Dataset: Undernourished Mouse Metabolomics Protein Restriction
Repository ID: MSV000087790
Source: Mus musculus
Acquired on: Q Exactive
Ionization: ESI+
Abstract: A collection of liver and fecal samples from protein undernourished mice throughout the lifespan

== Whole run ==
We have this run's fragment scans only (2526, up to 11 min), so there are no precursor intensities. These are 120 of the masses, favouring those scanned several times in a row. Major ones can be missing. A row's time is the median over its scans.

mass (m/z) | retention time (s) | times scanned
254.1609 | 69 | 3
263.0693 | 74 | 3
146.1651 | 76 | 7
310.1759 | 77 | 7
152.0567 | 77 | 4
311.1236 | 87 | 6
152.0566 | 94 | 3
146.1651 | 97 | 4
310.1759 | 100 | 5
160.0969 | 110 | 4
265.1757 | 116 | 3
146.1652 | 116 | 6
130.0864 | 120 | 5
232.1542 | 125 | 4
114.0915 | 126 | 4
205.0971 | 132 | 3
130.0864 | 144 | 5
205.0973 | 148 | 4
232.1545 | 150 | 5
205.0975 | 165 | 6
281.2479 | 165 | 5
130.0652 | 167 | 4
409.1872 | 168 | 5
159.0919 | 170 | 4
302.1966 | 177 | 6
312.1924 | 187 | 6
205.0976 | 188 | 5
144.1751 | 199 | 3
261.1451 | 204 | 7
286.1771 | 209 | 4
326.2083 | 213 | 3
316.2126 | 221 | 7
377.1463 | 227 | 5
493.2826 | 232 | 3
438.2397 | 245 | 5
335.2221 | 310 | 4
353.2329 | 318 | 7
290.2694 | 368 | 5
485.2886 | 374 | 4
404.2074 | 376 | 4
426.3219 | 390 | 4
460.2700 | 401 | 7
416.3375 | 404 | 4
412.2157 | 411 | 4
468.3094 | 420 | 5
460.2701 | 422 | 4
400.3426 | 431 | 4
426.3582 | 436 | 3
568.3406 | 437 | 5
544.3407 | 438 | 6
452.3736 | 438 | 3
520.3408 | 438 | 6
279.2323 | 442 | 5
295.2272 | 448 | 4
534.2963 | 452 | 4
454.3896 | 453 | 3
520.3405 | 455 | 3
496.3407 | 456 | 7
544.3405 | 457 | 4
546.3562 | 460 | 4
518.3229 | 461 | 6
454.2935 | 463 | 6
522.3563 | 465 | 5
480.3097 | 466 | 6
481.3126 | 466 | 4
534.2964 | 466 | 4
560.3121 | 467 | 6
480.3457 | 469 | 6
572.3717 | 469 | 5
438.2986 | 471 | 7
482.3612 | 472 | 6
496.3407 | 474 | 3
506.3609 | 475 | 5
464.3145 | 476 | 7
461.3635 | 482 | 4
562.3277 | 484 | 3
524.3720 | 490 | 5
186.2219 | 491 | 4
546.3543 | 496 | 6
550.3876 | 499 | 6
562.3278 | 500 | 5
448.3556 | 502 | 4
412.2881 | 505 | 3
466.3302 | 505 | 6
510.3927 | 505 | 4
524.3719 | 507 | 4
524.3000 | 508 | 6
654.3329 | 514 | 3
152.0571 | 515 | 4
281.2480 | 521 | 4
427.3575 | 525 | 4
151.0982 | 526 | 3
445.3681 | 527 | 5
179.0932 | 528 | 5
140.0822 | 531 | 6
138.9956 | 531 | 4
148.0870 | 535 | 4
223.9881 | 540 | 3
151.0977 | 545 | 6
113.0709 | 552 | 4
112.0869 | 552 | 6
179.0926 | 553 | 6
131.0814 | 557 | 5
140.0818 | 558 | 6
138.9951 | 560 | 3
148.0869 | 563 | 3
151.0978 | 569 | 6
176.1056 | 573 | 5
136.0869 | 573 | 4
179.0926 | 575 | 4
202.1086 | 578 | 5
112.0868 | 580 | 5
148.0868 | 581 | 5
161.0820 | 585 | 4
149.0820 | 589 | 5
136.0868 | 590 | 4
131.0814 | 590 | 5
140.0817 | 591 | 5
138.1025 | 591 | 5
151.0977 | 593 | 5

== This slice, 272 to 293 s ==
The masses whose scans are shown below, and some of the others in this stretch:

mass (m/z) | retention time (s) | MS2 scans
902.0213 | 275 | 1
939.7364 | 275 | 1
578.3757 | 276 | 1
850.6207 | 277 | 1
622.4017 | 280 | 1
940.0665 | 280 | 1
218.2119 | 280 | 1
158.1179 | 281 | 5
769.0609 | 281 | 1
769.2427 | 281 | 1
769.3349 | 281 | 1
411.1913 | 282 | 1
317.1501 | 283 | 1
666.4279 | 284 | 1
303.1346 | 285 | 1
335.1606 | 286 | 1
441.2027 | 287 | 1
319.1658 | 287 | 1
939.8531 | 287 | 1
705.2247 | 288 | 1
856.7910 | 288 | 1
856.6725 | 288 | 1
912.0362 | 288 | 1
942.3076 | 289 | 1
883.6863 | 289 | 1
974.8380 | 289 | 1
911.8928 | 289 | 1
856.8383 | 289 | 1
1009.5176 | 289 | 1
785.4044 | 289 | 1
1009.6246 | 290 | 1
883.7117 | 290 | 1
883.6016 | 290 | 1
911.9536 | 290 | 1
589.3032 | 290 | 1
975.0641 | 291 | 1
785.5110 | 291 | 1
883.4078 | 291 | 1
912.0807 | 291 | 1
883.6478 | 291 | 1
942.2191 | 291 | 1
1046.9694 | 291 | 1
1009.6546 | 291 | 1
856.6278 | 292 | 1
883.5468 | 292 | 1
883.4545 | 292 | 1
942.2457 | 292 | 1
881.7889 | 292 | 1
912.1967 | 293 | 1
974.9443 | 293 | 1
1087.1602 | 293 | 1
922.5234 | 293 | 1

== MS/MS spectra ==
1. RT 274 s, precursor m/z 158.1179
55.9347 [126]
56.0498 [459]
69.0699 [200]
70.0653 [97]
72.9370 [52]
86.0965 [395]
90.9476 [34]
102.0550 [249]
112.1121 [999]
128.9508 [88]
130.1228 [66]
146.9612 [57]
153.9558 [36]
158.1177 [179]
Fragments: 112.1121 C7H14N+, 86.0965 C5H12N+, 56.0498 C3H6N+. Likely formula C8H15NO2 ([M+H]+, ion C8H16NO2+). (p = 0.85).
Candidates for C8H15NO2 [M+H]+, with the chance of each: 2-(ethenylamino)-4-methylpentanoic acid, C=CNC(CC(C)C)C(=O)O: 0.13 | 2-methyl-4-(2-methylpropyl)-1,3-oxazolidin-5-one, CC(C)CC1NC(C)OC1=O: 0.04 | other: 0.83

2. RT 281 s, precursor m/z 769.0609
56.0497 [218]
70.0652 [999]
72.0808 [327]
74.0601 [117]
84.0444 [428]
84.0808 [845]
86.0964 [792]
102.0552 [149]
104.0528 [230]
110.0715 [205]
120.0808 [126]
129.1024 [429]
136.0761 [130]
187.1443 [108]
Fragments with one fitting formula: 129.1024 C6H13N2O+, 86.0964 C5H12N+, 84.0808 C5H10N+, 84.0444 C4H6NO+, 70.0652 C4H8N+. Possible markers: 86.0964 (leucine or isoleucine immonium), 84.0808 (lysine or pipecolate immonium), 84.0444 (glutamate or glutamine fragment).

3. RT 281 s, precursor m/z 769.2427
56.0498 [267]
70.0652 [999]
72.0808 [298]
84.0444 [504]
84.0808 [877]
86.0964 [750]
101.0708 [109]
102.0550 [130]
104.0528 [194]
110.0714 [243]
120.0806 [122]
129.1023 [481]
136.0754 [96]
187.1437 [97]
Fragments with one fitting formula: 129.1023 C6H13N2O+, 86.0964 C5H12N+, 84.0808 C5H10N+, 84.0444 C4H6NO+, 70.0652 C4H8N+. Possible markers: 86.0964 (leucine or isoleucine immonium), 84.0808 (lysine or pipecolate immonium), 84.0444 (glutamate or glutamine fragment).

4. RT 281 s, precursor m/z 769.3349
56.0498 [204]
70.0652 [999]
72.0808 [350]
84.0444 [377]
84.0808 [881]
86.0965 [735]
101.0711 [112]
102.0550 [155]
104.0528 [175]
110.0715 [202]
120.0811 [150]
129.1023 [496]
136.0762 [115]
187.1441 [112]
Fragments with one fitting formula: 129.1023 C6H13N2O+, 86.0965 C5H12N+, 84.0808 C5H10N+, 84.0444 C4H6NO+, 70.0652 C4H8N+. Possible markers: 86.0965 (leucine or isoleucine immonium), 84.0808 (lysine or pipecolate immonium), 84.0444 (glutamate or glutamine fragment).

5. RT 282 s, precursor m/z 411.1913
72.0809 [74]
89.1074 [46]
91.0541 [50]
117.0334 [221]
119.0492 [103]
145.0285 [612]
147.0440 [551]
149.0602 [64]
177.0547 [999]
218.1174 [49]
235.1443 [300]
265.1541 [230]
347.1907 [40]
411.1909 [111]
[M+H]+ of C23H26N2O5, probably COc1cc(C=CC(=O)NCCCCNC(=O)C=Cc2ccc(O)cc2)ccc1O. (p = 0.73). Likely class: Cinnamic acids and derivatives.
Candidates for C23H26N2O5 [M+H]+, with the chance of each: COc1cc(C=CC(=O)NCCCCNC(=O)C=Cc2ccc(O)cc2)ccc1O: 0.73 | Coumaroyl feruloylputrescine, COc1cc(C=CC(=O)N(CCCCN)C(=O)C=Cc2ccc(O)cc2)ccc1O: 0.04 | other: 0.23

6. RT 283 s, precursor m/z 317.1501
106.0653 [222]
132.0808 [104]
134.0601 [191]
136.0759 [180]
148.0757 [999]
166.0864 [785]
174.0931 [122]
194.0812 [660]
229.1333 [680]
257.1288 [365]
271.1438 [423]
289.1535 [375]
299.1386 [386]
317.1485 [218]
Ion formula C17H21N2O4+; adduct and structure open. (p = 0.99)

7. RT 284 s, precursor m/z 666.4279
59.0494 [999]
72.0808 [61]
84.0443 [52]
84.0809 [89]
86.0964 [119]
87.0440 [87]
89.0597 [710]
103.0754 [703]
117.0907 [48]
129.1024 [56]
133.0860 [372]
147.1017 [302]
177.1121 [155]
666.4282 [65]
Assigned product ions: 133.0860 C6H13O3+, 103.0754 C5H11O2+, 89.0597 C4H9O2+, 59.0494 C3H7O+. Likely formula C29H60O15 ([M+NH4]+, ion C29H64NO15+). (p = 0.98). Likely class: Organooxygen compounds.
Candidates for C29H60O15 [M+NH4]+, with the chance of each: COCCOCCOCCOCCOCCOCCOCCOCCOCCOCCOCCOCCOCCOCCO: 0.49 | other: 0.51

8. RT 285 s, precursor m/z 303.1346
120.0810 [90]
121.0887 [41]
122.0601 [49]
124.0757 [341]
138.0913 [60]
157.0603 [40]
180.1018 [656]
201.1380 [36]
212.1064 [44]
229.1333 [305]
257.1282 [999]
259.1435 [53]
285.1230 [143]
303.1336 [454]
Assigned ions: 257.1282 C15H17N2O2+, 180.1018 C10H14NO2+, 124.0757 C7H10NO+. Ion formula C16H19N2O4+; adduct and structure open. (p = 0.99)

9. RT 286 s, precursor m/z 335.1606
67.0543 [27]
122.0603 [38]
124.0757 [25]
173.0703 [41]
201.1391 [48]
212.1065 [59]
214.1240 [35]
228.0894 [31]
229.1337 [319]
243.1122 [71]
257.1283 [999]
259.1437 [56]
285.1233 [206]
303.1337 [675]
Assigned product ions: 303.1337 C16H19N2O4+, 257.1283 C15H17N2O2+, 229.1337 C14H17N2O+. Likely formula C17H22N2O5 ([M+H]+, ion C17H23N2O5+). (p = 0.98)

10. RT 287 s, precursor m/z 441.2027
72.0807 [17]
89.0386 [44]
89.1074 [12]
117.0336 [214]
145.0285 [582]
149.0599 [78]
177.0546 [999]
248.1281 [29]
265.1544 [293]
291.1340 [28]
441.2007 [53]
C24H28N2O6, [M+H]+: Diferuloyl putrescine or an isomer (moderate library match). COc1cc(C=CC(=O)NCCCCNC(=O)C=Cc2ccc(O)c(OC)c2)ccc1O. (Phenols)

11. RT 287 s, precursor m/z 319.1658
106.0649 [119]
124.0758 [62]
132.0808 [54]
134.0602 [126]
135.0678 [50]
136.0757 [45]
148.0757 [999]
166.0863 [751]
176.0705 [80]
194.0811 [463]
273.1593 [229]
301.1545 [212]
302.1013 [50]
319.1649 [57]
Fragment formulas: 273.1593 C16H21N2O2+, 194.0811 C10H12NO3+, 166.0863 C9H12NO2+, 148.0757 C9H10NO+. Likely formula C17H22N2O4 ([M+H]+, ion C17H23N2O4+). (p = 0.86)

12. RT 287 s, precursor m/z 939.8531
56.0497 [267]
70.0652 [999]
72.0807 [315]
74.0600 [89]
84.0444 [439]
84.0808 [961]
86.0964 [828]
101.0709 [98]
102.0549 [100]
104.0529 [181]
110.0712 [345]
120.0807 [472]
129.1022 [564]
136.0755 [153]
Fragments with one fitting formula: 129.1022 C6H13N2O+, 120.0807 C8H10N+, 86.0964 C5H12N+, 84.0808 C5H10N+, 70.0652 C4H8N+. Possible markers: 120.0807 (phenylalanine immonium), 86.0964 (leucine or isoleucine immonium), 84.0808 (lysine or pipecolate immonium).

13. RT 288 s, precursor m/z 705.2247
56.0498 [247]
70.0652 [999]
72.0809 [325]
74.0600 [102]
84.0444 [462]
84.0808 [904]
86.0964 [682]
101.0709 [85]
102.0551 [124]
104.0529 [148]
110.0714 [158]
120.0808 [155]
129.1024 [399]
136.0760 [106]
Peaks explained: 86.0964 C5H12N+, 84.0808 C5H10N+, 84.0444 C4H6NO+, 70.0652 C4H8N+. Precursor ion composition C22H45N2O21S+; no structure assigned.

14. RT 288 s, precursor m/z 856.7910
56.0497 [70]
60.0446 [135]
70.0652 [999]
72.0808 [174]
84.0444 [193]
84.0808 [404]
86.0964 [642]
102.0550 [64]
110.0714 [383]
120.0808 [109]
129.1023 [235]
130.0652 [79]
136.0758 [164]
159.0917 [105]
Fragments with one fitting formula: 129.1023 C6H13N2O+, 110.0714 C5H8N3+, 86.0964 C5H12N+, 84.0808 C5H10N+, 70.0652 C4H8N+. Possible markers: 110.0714 (histidine immonium), 86.0964 (leucine or isoleucine immonium), 84.0808 (lysine or pipecolate immonium).

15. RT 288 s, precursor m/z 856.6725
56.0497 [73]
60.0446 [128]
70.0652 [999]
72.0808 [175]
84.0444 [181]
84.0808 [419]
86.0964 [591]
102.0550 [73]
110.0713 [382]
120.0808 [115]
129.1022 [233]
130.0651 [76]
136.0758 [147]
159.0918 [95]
Fragments with one fitting formula: 129.1022 C6H13N2O+, 110.0713 C5H8N3+, 86.0964 C5H12N+, 84.0808 C5H10N+, 70.0652 C4H8N+. Possible markers: 110.0713 (histidine immonium), 86.0964 (leucine or isoleucine immonium), 84.0808 (lysine or pipecolate immonium).

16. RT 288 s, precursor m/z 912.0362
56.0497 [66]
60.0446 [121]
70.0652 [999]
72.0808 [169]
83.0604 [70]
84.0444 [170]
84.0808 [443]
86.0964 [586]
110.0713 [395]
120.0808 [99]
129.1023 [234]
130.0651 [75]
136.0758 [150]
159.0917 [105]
Fragments with one fitting formula: 129.1023 C6H13N2O+, 110.0713 C5H8N3+, 86.0964 C5H12N+, 84.0808 C5H10N+, 70.0652 C4H8N+. Possible markers: 110.0713 (histidine immonium), 86.0964 (leucine or isoleucine immonium), 84.0808 (lysine or pipecolate immonium).

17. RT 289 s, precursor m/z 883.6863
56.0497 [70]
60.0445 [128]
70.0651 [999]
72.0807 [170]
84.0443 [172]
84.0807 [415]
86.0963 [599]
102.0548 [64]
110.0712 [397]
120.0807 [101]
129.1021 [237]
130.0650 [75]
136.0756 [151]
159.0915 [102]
Fragments with one fitting formula: 110.0712 C5H8N3+, 86.0963 C5H12N+, 84.0807 C5H10N+, 84.0443 C4H6NO+, 70.0651 C4H8N+. Possible markers: 110.0712 (histidine immonium), 86.0963 (leucine or isoleucine immonium), 84.0807 (lysine or pipecolate immonium).

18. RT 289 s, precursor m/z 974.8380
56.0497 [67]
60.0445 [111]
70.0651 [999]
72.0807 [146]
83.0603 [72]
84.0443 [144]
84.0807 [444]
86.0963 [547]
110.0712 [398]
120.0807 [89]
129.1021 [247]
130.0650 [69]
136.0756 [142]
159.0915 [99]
Fragments with one fitting formula: 129.1021 C6H13N2O+, 110.0712 C5H8N3+, 86.0963 C5H12N+, 84.0807 C5H10N+, 70.0651 C4H8N+. Possible markers: 110.0712 (histidine immonium), 86.0963 (leucine or isoleucine immonium), 84.0807 (lysine or pipecolate immonium).

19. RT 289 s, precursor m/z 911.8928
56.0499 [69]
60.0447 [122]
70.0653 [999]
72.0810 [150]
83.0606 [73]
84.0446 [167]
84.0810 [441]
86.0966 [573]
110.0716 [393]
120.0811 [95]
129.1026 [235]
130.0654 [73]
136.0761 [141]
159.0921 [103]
Fragments with one fitting formula: 129.1026 C6H13N2O+, 86.0966 C5H12N+, 84.0810 C5H10N+, 84.0446 C4H6NO+, 70.0653 C4H8N+. Possible markers: 86.0966 (leucine or isoleucine immonium), 84.0810 (lysine or pipecolate immonium), 84.0446 (glutamate or glutamine fragment).

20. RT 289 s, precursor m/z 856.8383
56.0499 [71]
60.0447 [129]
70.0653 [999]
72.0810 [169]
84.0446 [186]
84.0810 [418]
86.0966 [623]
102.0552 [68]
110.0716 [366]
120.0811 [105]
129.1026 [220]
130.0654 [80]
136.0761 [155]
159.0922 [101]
Fragments with one fitting formula: 129.1026 C6H13N2O+, 86.0966 C5H12N+, 84.0810 C5H10N+, 84.0446 C4H6NO+, 70.0653 C4H8N+. Possible markers: 86.0966 (leucine or isoleucine immonium), 84.0810 (lysine or pipecolate immonium), 84.0446 (glutamate or glutamine fragment).

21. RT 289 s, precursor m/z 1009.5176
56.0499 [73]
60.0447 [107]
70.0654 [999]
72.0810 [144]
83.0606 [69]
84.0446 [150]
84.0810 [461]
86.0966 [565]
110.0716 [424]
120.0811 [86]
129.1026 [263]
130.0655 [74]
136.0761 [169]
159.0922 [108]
Fragments with one fitting formula: 136.0761 C8H10NO+, 129.1026 C6H13N2O+, 86.0966 C5H12N+, 84.0810 C5H10N+, 70.0654 C4H8N+. Possible markers: 136.0761 (tyrosine immonium), 86.0966 (leucine or isoleucine immonium), 84.0810 (lysine or pipecolate immonium).

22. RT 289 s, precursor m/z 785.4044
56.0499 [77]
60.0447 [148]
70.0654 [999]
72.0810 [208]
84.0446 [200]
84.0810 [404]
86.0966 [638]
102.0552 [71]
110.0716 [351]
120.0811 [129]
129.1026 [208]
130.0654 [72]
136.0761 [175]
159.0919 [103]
Ion formula probably C37H58N6NaO11+. This ion alone may not settle the call. (p = 0.57)

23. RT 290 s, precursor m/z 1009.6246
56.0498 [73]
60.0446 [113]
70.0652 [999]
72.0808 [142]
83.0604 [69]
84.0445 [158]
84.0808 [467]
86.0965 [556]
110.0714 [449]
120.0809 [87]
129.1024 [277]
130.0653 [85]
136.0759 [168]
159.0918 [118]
Fragments with one fitting formula: 129.1024 C6H13N2O+, 110.0714 C5H8N3+, 86.0965 C5H12N+, 84.0808 C5H10N+, 70.0652 C4H8N+. Possible markers: 110.0714 (histidine immonium), 86.0965 (leucine or isoleucine immonium), 84.0808 (lysine or pipecolate immonium).

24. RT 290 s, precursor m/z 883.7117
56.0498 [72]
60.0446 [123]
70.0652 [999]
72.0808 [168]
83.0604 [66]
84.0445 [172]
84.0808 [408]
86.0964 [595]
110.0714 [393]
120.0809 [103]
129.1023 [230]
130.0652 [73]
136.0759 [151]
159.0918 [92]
Fragments with one fitting formula: 129.1023 C6H13N2O+, 110.0714 C5H8N3+, 86.0964 C5H12N+, 84.0808 C5H10N+, 70.0652 C4H8N+. Possible markers: 110.0714 (histidine immonium), 86.0964 (leucine or isoleucine immonium), 84.0808 (lysine or pipecolate immonium).

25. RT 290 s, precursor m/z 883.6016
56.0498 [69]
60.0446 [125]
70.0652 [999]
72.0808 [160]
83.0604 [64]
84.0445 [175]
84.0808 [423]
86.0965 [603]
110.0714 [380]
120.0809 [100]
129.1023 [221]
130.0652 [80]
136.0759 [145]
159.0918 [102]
Fragments with one fitting formula: 129.1023 C6H13N2O+, 110.0714 C5H8N3+, 86.0965 C5H12N+, 84.0808 C5H10N+, 70.0652 C4H8N+. Possible markers: 110.0714 (histidine immonium), 86.0965 (leucine or isoleucine immonium), 84.0808 (lysine or pipecolate immonium).

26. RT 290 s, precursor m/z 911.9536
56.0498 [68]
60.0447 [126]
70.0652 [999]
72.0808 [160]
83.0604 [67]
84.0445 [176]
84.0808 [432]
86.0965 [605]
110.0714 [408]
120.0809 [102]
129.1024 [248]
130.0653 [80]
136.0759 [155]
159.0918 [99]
Fragments with one fitting formula: 129.1024 C6H13N2O+, 110.0714 C5H8N3+, 86.0965 C5H12N+, 84.0808 C5H10N+, 70.0652 C4H8N+. Possible markers: 110.0714 (histidine immonium), 86.0965 (leucine or isoleucine immonium), 84.0808 (lysine or pipecolate immonium).

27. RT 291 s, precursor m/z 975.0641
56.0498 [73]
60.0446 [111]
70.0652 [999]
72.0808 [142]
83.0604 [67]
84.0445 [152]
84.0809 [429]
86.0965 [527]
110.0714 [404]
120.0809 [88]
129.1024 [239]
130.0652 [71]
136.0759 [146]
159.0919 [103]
Fragments with one fitting formula: 129.1024 C6H13N2O+, 110.0714 C5H8N3+, 86.0965 C5H12N+, 84.0809 C5H10N+, 70.0652 C4H8N+. Possible markers: 110.0714 (histidine immonium), 86.0965 (leucine or isoleucine immonium), 84.0809 (lysine or pipecolate immonium).

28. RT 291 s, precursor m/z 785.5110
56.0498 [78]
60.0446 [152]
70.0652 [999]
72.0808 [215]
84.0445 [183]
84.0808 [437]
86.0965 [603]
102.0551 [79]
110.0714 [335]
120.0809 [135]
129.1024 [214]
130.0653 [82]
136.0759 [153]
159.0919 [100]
Fragments with one fitting formula: 110.0714 C5H8N3+, 86.0965 C5H12N+, 84.0808 C5H10N+, 72.0808 C4H10N+, 70.0652 C4H8N+. Possible markers: 110.0714 (histidine immonium), 86.0965 (leucine or isoleucine immonium), 84.0808 (lysine or pipecolate immonium).

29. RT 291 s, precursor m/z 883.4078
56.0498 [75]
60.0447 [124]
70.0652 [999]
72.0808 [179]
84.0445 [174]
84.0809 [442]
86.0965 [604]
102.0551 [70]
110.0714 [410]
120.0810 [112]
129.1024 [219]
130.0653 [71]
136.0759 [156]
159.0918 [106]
Fragments with one fitting formula: 129.1024 C6H13N2O+, 110.0714 C5H8N3+, 86.0965 C5H12N+, 84.0809 C5H10N+, 70.0652 C4H8N+. Possible markers: 110.0714 (histidine immonium), 86.0965 (leucine or isoleucine immonium), 84.0809 (lysine or pipecolate immonium).

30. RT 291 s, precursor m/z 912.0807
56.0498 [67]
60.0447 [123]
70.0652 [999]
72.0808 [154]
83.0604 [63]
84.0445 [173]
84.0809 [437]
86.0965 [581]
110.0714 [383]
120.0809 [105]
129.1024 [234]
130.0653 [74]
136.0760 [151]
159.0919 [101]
Fragments with one fitting formula: 129.1024 C6H13N2O+, 110.0714 C5H8N3+, 86.0965 C5H12N+, 84.0809 C5H10N+, 70.0652 C4H8N+. Possible markers: 110.0714 (histidine immonium), 86.0965 (leucine or isoleucine immonium), 84.0809 (lysine or pipecolate immonium).

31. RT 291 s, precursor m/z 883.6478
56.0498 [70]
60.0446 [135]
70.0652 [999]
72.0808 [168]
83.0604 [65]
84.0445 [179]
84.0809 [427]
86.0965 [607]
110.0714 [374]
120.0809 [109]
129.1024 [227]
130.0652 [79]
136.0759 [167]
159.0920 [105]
Fragments with one fitting formula: 129.1024 C6H13N2O+, 110.0714 C5H8N3+, 86.0965 C5H12N+, 84.0809 C5H10N+, 70.0652 C4H8N+. Possible markers: 110.0714 (histidine immonium), 86.0965 (leucine or isoleucine immonium), 84.0809 (lysine or pipecolate immonium).

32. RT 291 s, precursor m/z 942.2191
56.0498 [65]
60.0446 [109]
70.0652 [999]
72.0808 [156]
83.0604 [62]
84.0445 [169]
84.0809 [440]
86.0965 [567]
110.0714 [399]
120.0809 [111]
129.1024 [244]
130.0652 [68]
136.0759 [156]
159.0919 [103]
Fragments with one fitting formula: 129.1024 C6H13N2O+, 110.0714 C5H8N3+, 86.0965 C5H12N+, 84.0809 C5H10N+, 70.0652 C4H8N+. Possible markers: 110.0714 (histidine immonium), 86.0965 (leucine or isoleucine immonium), 84.0809 (lysine or pipecolate immonium).

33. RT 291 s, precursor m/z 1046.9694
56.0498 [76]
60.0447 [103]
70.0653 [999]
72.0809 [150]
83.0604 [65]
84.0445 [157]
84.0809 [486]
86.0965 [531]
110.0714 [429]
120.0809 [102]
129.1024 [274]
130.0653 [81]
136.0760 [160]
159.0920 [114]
Fragments with one fitting formula: 129.1024 C6H13N2O+, 110.0714 C5H8N3+, 86.0965 C5H12N+, 84.0809 C5H10N+, 70.0653 C4H8N+. Possible markers: 110.0714 (histidine immonium), 86.0965 (leucine or isoleucine immonium), 84.0809 (lysine or pipecolate immonium).

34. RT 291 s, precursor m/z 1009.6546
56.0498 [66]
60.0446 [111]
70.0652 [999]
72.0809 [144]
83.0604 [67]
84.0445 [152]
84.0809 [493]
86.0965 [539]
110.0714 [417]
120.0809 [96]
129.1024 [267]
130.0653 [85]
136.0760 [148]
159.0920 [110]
Fragments with one fitting formula: 129.1024 C6H13N2O+, 110.0714 C5H8N3+, 86.0965 C5H12N+, 84.0809 C5H10N+, 70.0652 C4H8N+. Possible markers: 110.0714 (histidine immonium), 86.0965 (leucine or isoleucine immonium), 84.0809 (lysine or pipecolate immonium).

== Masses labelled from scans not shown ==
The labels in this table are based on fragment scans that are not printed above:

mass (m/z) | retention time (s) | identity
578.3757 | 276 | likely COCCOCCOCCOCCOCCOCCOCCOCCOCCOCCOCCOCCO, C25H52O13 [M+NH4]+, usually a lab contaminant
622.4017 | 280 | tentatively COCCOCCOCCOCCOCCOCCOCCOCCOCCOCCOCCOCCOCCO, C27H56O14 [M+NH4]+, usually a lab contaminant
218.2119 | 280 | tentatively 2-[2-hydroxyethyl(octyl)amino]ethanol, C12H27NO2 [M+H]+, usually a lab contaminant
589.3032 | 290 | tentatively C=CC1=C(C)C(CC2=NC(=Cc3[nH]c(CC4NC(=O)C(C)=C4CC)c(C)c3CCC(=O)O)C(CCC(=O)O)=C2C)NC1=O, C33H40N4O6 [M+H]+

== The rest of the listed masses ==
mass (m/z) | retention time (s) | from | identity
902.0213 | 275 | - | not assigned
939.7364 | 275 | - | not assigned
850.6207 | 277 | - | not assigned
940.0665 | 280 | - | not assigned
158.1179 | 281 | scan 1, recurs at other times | probably C8H15NO2 [M+H]+ (perhaps background, or a peak's tail)
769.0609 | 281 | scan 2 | not assigned
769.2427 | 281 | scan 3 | not assigned
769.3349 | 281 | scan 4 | not assigned
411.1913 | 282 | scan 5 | likely COc1cc(C=CC(=O)NCCCCNC(=O)C=Cc2ccc(O)cc2)ccc1O, C23H26N2O5 [M+H]+
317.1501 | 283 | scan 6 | C17H21N2O4+
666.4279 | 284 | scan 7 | probably C29H60O15 [M+NH4]+, in a PEG-type series, so probably a contaminant
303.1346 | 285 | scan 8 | C16H19N2O4+
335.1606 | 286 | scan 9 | probably C17H22N2O5 [M+H]+
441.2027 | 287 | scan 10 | tentatively Diferuloyl putrescine or an isomer, C24H28N2O6 [M+H]+
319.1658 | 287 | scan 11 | probably C17H22N2O4 [M+H]+
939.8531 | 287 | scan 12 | not assigned
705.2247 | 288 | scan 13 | C22H45N2O21S+
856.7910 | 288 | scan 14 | not assigned
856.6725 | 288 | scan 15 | not assigned
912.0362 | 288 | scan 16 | not assigned
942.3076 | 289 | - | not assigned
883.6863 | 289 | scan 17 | not assigned
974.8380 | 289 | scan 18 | not assigned
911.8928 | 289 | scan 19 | not assigned
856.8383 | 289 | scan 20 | not assigned
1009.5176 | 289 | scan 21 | not assigned
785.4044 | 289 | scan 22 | tentatively C37H58N6NaO11+
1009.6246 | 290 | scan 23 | not assigned
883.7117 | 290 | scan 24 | not assigned
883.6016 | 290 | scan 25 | not assigned
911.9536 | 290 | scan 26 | not assigned
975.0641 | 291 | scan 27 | not assigned
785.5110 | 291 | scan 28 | not assigned
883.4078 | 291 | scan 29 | not assigned
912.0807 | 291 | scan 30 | not assigned
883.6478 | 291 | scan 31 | not assigned
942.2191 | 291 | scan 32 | not assigned
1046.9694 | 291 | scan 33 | not assigned
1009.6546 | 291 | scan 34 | not assigned
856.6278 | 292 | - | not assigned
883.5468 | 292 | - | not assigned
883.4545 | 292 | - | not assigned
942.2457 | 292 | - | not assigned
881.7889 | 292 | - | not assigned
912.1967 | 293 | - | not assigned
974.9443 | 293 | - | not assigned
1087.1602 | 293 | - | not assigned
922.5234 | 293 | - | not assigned